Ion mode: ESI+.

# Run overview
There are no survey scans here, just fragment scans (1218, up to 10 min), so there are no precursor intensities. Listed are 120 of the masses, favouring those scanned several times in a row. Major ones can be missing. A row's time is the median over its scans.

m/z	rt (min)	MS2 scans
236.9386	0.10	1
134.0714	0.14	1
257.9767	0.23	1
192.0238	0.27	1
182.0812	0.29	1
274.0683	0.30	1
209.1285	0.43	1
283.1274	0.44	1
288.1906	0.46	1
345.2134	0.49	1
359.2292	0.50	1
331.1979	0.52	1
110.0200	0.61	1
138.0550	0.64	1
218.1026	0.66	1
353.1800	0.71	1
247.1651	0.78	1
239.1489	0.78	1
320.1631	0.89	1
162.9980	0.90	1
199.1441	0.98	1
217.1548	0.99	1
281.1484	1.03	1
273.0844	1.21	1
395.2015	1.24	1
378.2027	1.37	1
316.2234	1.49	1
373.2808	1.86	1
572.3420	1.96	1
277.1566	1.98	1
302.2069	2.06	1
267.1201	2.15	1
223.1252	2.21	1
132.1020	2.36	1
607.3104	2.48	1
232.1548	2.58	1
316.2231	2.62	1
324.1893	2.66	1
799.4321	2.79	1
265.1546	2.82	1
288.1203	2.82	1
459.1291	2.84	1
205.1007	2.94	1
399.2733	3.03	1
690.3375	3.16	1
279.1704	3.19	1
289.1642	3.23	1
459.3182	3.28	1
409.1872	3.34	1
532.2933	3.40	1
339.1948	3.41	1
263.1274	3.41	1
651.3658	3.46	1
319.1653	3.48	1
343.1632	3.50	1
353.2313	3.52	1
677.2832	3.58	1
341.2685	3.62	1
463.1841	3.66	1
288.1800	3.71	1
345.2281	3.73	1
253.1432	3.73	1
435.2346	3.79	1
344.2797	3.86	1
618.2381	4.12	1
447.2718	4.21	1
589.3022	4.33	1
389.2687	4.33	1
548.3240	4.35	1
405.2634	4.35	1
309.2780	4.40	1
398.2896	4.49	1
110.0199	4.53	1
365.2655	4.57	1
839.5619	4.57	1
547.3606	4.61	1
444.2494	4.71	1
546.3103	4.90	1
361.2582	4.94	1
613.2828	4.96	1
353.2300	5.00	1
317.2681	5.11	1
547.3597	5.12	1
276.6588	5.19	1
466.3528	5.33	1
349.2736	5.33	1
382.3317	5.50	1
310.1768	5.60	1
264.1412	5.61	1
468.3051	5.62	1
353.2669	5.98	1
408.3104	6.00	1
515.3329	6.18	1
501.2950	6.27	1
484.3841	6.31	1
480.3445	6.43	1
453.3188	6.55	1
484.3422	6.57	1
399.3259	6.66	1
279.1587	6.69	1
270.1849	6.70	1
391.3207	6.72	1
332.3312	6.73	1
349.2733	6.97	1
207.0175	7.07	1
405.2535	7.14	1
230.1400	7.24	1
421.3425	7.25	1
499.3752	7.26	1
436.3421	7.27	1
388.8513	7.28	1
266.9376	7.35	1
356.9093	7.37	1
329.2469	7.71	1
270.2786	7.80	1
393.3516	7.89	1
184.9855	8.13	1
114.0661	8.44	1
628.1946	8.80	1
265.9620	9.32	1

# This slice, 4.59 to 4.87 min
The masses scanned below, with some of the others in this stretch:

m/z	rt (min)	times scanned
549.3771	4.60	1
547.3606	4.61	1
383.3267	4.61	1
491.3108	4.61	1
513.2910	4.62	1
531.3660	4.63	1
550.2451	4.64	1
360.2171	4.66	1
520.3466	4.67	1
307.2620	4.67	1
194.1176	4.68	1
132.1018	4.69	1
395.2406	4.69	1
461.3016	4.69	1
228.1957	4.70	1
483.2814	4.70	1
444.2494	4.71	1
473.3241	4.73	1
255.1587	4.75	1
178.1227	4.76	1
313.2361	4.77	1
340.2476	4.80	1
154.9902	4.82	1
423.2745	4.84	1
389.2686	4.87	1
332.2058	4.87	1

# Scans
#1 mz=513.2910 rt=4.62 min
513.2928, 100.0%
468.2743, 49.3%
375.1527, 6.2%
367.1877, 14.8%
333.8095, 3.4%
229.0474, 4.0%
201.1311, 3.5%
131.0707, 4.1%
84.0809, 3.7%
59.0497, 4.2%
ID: Ion formula probably C27H42N2NaO6+. Another ion of the same compound would help confirm this. Confidence 0.69.
Peak assignments: 513.2928 precursor; 468.2743 C26H39NNaO5+ loss of CH3NO; 375.1527 C17H24N2NaO6+; 229.0474 C11H10NaO4+; 131.0707 C6H11O3+; 84.0809 C5H10N+; 59.0497 C3H7O+

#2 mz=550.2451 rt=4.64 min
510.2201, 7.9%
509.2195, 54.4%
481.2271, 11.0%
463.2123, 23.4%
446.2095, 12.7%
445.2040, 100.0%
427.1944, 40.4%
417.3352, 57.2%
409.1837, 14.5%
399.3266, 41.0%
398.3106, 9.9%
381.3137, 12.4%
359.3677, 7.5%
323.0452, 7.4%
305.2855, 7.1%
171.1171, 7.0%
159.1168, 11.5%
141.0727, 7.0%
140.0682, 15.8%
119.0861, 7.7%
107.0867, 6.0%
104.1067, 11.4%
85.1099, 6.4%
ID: Fragments with one fitting formula: 171.1171 C13H15+, 159.1168 C12H15+, 119.0861 C9H11+, 104.1067 C5H14NO+.

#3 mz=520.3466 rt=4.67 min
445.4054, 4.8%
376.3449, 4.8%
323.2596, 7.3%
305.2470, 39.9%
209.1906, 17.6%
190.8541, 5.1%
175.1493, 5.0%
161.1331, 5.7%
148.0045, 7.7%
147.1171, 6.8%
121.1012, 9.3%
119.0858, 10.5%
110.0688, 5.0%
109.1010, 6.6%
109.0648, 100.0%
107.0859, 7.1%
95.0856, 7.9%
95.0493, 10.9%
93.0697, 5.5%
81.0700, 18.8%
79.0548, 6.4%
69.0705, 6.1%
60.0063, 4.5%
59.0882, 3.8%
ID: Ion formula probably C24H51NNaO9+. Another ion of the same compound would help confirm this. Confidence 0.81.
Peak assignments: 209.1906 C14H25O+; 161.1331 C12H17+; 147.1171 C11H15+; 121.1012 C9H13+; 119.0858 C9H11+; 109.1010 C8H13+; 109.0648 C7H9O+; 107.0859 C8H11+; 95.0856 C7H11+; 95.0493 C6H7O+; 93.0697 C7H9+; 81.0700 C6H9+; 79.0548 C6H7+; 69.0705 C5H9+

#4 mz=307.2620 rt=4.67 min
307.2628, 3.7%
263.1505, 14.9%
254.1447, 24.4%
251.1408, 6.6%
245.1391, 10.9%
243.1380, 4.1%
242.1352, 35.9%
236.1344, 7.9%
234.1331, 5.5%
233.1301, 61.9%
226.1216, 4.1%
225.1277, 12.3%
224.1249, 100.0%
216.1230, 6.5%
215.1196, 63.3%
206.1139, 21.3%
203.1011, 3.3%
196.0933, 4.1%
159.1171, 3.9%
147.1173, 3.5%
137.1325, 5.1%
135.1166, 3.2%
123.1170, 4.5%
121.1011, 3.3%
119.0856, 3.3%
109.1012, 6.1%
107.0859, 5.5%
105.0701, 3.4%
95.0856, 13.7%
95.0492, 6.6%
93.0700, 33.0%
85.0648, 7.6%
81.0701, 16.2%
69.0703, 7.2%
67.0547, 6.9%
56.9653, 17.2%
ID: Ion formula probably C20H35O2+. Some main peaks are unassigned, so the spectrum may be mixed.

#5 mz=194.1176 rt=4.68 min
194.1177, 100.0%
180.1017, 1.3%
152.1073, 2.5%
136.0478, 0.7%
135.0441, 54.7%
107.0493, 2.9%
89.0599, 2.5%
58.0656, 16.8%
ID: Tentatively (4-carboxyphenyl)methyl-trimethylazanium, C[N+](C)(C)Cc1ccc(C(=O)O)cc1 (C11H16NO2, [M]+). Confidence 0.58.
Candidates for C11H16NO2 [M]+, with the chance of each: (4-carboxyphenyl)methyl-trimethylazanium, C[N+](C)(C)Cc1ccc(C(=O)O)cc1 0.58; (3-carboxyphenyl)methyl-trimethylazanium, C[N+](C)(C)Cc1cccc(C(=O)O)c1 0.06; other 0.36
Peak assignments: 194.1177 precursor; 152.1073 C9H14NO+ loss of C2H2O; 135.0441 C8H7O2+ loss of C3H9N; 107.0493 C7H7O+ loss of C4H9NO; 58.0656 C3H8N+

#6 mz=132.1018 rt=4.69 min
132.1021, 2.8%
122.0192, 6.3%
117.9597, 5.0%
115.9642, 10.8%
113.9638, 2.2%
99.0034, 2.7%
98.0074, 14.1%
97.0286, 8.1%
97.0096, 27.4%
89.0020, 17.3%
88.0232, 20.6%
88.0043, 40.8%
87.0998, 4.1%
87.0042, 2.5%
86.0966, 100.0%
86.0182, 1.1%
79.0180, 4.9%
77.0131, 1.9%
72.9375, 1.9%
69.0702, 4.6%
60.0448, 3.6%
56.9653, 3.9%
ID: Ion C6H14NO2+, likely [M+H]+ of C6H13NO2; structure open. Some main peaks are unassigned, so the spectrum may be mixed.

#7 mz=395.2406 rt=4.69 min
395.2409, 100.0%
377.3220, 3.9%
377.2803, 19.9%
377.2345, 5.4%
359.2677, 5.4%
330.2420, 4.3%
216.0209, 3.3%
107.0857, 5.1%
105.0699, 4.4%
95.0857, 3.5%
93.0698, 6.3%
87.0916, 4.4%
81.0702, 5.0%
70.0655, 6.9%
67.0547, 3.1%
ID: Fragments with one fitting formula: 107.0857 C8H11+, 105.0699 C8H9+, 95.0857 C7H11+, 93.0698 C7H9+, 87.0916 C4H11N2+, 81.0702 C6H9+, 70.0655 C4H8N+, 67.0547 C5H7+. Possible markers: 70.0655 (proline immonium).

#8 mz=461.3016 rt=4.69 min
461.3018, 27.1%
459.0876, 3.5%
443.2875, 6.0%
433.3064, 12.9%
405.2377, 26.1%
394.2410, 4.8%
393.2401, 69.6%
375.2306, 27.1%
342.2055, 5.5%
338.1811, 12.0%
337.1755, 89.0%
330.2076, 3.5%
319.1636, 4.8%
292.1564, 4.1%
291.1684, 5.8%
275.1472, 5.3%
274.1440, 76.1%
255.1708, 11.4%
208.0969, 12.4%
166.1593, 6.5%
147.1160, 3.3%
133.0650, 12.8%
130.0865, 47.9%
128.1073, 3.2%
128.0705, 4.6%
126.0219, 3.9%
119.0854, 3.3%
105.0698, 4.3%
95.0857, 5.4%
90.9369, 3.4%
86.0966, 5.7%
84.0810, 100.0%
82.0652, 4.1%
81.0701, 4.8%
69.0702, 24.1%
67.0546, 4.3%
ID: Ion C26H41N2O5+, likely [M+H]+ of C26H40N2O5; structure open. Confidence 0.89.
Peak assignments: 461.3018 precursor; 433.3064 C25H41N2O4+ loss of CO; 405.2377 C22H33N2O5+ loss of C4H8; 393.2401 C21H33N2O5+ loss of C5H8; 342.2055 C21H28NO3+; 337.1755 C17H25N2O5+; 274.1440 C16H20NO3+; 255.1708 C13H23N2O3+; 208.0969 C11H14NO3+; 166.1593 C11H20N+; 133.0650 C9H9O+; 130.0865 C6H12NO2+; 128.0705 C6H10NO2+; 105.0698 C8H9+; 95.0857 C7H11+; 86.0966 C5H12N+; 84.0810 C5H10N+; 82.0652 C5H8N+; 81.0701 C6H9+; 69.0702 C5H9+; 67.0546 C5H7+

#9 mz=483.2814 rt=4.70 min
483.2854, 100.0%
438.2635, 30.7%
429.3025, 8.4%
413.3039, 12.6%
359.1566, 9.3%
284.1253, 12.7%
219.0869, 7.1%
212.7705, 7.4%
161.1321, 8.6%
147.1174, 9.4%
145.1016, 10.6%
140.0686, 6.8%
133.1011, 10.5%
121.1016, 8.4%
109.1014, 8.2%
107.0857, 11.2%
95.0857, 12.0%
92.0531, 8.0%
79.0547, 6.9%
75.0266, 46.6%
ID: Ion C26H40N2NaO5+, likely [M+Na]+ of C26H40N2O5; structure open. Another ion of the same compound would help confirm this. Confidence 0.80.
Peak assignments: 483.2854 precursor; 438.2635 C25H37NNaO4+ loss of CH3NO; 359.1566 C17H24N2NaO5+; 284.1253 C15H19NNaO3+; 219.0869 C10H14NNaO3+•; 161.1321 C12H17+; 147.1174 C11H15+; 145.1016 C11H13+; 140.0686 C5H11NNaO2+; 133.1011 C10H13+; 121.1016 C9H13+; 109.1014 C8H13+; 107.0857 C8H11+; 95.0857 C7H11+; 79.0547 C6H7+

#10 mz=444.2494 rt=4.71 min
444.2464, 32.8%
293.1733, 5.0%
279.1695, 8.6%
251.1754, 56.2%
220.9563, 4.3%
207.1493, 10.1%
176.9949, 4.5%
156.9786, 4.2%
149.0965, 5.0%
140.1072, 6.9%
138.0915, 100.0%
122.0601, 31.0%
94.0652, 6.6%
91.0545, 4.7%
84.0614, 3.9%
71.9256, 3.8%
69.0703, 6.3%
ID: Candidate ion formulas, none certain: C24H34N3O5+, score 0.68. Top candidate: [M+H]+ of C24H33N3O5. If C24H34N3O5+: assigned ions: 279.1695 C15H23N2O3+, 251.1754 C14H23N2O2+, 207.1493 C12H19N2O+, 149.0965 C10H13O+, 140.1072 C8H14NO+, 138.0915 C8H12NO+, 122.0601 C7H8NO+, 94.0652 C6H8N+, 91.0545 C7H7+, 69.0703 C5H9+.

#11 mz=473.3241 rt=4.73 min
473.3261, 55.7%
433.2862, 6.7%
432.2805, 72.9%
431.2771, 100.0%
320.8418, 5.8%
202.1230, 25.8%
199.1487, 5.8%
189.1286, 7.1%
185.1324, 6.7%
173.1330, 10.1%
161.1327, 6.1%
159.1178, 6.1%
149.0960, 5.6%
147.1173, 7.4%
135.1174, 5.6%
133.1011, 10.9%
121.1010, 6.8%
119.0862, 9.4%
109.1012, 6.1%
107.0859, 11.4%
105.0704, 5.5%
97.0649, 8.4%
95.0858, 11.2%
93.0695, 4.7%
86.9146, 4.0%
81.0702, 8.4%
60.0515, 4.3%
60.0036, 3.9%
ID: Ion formula probably C27H46NaO5+. Confidence 0.54.
Peak assignments: 473.3261 precursor; 431.2771 C24H40NaO5+ loss of C3H6; 199.1487 C15H19+; 185.1324 C14H17+; 173.1330 C13H17+; 161.1327 C12H17+; 159.1178 C12H15+; 149.0960 C10H13O+; 147.1173 C11H15+; 135.1174 C10H15+; 133.1011 C10H13+; 121.1010 C9H13+; 119.0862 C9H11+; 109.1012 C8H13+; 107.0859 C8H11+; 105.0704 C8H9+; 97.0649 C6H9O+; 95.0858 C7H11+; 93.0695 C7H9+; 81.0702 C6H9+

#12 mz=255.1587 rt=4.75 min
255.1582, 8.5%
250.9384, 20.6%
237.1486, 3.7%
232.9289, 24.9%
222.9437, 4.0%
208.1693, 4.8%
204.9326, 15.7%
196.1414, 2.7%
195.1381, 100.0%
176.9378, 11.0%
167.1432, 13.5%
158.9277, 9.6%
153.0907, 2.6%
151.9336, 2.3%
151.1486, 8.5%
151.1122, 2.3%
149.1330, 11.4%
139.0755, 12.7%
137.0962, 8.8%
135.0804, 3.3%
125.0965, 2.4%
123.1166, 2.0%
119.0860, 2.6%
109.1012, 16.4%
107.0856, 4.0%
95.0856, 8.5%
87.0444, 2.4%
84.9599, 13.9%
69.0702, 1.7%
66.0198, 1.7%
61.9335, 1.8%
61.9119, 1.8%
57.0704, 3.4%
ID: Ion C14H23O4+, likely [M+H]+ of C14H22O4; structure open. Confidence 0.89.
Peak assignments: 255.1582 precursor; 195.1381 C12H19O2+ loss of C2H4O2; 167.1432 C11H19O+ loss of C3H4O3; 151.1486 C11H19+; 149.1330 C11H17+; 139.0755 C8H11O2+; 137.0962 C9H13O+; 109.1012 C8H13+; 107.0856 C8H11+; 95.0856 C7H11+

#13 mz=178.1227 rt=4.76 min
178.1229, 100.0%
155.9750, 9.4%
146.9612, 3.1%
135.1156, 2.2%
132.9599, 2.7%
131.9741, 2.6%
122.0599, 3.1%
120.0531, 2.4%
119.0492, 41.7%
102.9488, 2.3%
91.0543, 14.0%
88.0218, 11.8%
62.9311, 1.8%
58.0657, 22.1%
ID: The ion is C11H16NO+. This scan alone may not settle the call. Confidence 0.98.
Candidates for C11H16NO [M]+, with the chance of each: trimethyl(phenacyl)azanium, C[N+](C)(C)CC(=O)c1ccccc1 0.20; (3-formylphenyl)methyl-trimethylazanium, C[N+](C)(C)Cc1cccc(C=O)c1 0.16; (2-formylphenyl)methyl-trimethylazanium, C[N+](C)(C)Cc1ccccc1C=O 0.15; (4-formylphenyl)methyl-trimethylazanium, C[N+](C)(C)Cc1ccc(C=O)cc1 0.03; other 0.46
Peak assignments: 178.1229 precursor; 122.0599 C7H8NO+ loss of C4H8; 119.0492 C8H7O+ loss of C3H9N; 91.0543 C7H7+ loss of C4H9NO; 58.0657 C3H8N+

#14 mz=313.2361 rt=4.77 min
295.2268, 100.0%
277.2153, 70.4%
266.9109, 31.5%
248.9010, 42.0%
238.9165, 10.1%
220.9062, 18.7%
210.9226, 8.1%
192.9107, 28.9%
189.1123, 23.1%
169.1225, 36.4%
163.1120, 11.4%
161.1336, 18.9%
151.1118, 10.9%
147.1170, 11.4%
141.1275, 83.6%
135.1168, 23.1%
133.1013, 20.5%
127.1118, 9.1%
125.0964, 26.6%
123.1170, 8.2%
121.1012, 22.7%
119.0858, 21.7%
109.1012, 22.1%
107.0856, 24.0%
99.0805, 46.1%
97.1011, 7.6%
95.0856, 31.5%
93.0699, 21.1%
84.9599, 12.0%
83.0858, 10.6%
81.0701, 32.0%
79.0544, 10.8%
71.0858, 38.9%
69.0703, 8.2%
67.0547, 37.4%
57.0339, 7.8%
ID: Ion formula probably C18H33O4+. Confidence 0.72.
Candidates for C18H32O4 [M+H]+, with the chance of each: CCCCCC(=O)CCCC(=O)CCCCCCCC(=O)O (in silico) 0.09; other 0.91
Peak assignments: 295.2268 C18H31O3+ loss of H2O; 277.2153 C18H29O2+ loss of 2 H2O; 189.1123 C9H17O4+; 169.1225 C10H17O2+; 163.1120 C11H15O+; 161.1336 C12H17+; 151.1118 C10H15O+; 147.1170 C11H15+; 141.1275 C9H17O+; 135.1168 C10H15+; 133.1013 C10H13+; 127.1118 C8H15O+; 125.0964 C8H13O+; 123.1170 C9H15+; 121.1012 C9H13+; 119.0858 C9H11+; 109.1012 C8H13+; 107.0856 C8H11+; 99.0805 C6H11O+; 97.1011 C7H13+; 95.0856 C7H11+; 93.0699 C7H9+; 83.0858 C6H11+; 81.0701 C6H9+; 79.0544 C6H7+; 71.0858 C5H11+; 69.0703 C5H9+; 67.0547 C5H7+; 57.0339 C3H5O+

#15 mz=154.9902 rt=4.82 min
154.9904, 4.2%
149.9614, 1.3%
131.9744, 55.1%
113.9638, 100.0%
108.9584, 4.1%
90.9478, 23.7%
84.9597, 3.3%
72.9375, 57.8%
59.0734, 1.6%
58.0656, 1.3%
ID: Likely inorganic or metal-containing ion. Confidence 0.80.

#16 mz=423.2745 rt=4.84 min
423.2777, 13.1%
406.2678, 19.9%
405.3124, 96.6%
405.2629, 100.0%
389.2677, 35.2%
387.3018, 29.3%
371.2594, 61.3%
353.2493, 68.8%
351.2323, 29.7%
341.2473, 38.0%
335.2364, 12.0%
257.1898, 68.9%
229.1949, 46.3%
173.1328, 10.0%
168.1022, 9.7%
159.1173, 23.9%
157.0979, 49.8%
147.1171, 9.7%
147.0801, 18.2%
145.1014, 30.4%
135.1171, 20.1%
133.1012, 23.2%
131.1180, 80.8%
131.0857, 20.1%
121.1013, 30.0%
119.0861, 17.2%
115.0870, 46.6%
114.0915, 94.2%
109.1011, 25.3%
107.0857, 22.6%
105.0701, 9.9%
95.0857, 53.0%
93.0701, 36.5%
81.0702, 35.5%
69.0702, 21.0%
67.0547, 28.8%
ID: Ion C24H39O6+, likely [M+H]+ of C24H38O6; structure open. This scan alone may not settle the call. Confidence 0.89.
Peak assignments: 423.2777 precursor; 405.2629 C24H37O5+ loss of H2O; 351.2323 C24H31O2+; 341.2473 C23H33O2+; 257.1898 C18H25O+; 229.1949 C17H25+; 173.1328 C13H17+; 159.1173 C12H15+; 147.1171 C11H15+; 147.0801 C10H11O+; 145.1014 C11H13+; 135.1171 C10H15+; 133.1012 C10H13+; 131.0857 C10H11+; 121.1013 C9H13+; 119.0861 C9H11+; 109.1011 C8H13+; 107.0857 C8H11+; 105.0701 C8H9+; 95.0857 C7H11+; 93.0701 C7H9+; 81.0702 C6H9+; 69.0702 C5H9+; 67.0547 C5H7+

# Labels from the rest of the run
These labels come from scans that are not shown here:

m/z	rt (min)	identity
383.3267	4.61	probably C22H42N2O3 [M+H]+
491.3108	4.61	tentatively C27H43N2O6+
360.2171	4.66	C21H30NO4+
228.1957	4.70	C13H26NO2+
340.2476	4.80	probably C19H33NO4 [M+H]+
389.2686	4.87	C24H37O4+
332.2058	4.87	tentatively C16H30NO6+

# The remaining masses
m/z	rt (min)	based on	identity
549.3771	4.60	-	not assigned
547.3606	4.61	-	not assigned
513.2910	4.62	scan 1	tentatively C27H42N2NaO6+
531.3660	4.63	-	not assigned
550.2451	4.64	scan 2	not assigned
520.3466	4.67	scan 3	tentatively C24H51NNaO9+
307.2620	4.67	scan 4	tentatively C20H35O2+ (the spectrum may be mixed)
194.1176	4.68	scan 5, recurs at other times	tentatively (4-carboxyphenyl)methyl-trimethylazanium, C11H16NO2 [M]+, usually a lab contaminant (perhaps background, or a peak's tail)
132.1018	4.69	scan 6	probably C6H13NO2 [M+H]+ (the spectrum may be mixed)
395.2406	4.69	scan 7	not assigned
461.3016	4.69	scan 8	probably C26H40N2O5 [M+H]+
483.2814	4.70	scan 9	probably C26H40N2O5 [M+Na]+
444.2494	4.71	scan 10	not assigned
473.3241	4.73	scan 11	tentatively C27H46NaO5+
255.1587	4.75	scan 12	probably C14H22O4 [M+H]+
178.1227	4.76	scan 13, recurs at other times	probably C11H16NO+ (perhaps background, or a peak's tail)
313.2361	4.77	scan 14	tentatively C18H33O4+
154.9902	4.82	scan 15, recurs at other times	probably an inorganic or metal-containing ion (perhaps background, or a peak's tail)
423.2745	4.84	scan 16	probably C24H38O6 [M+H]+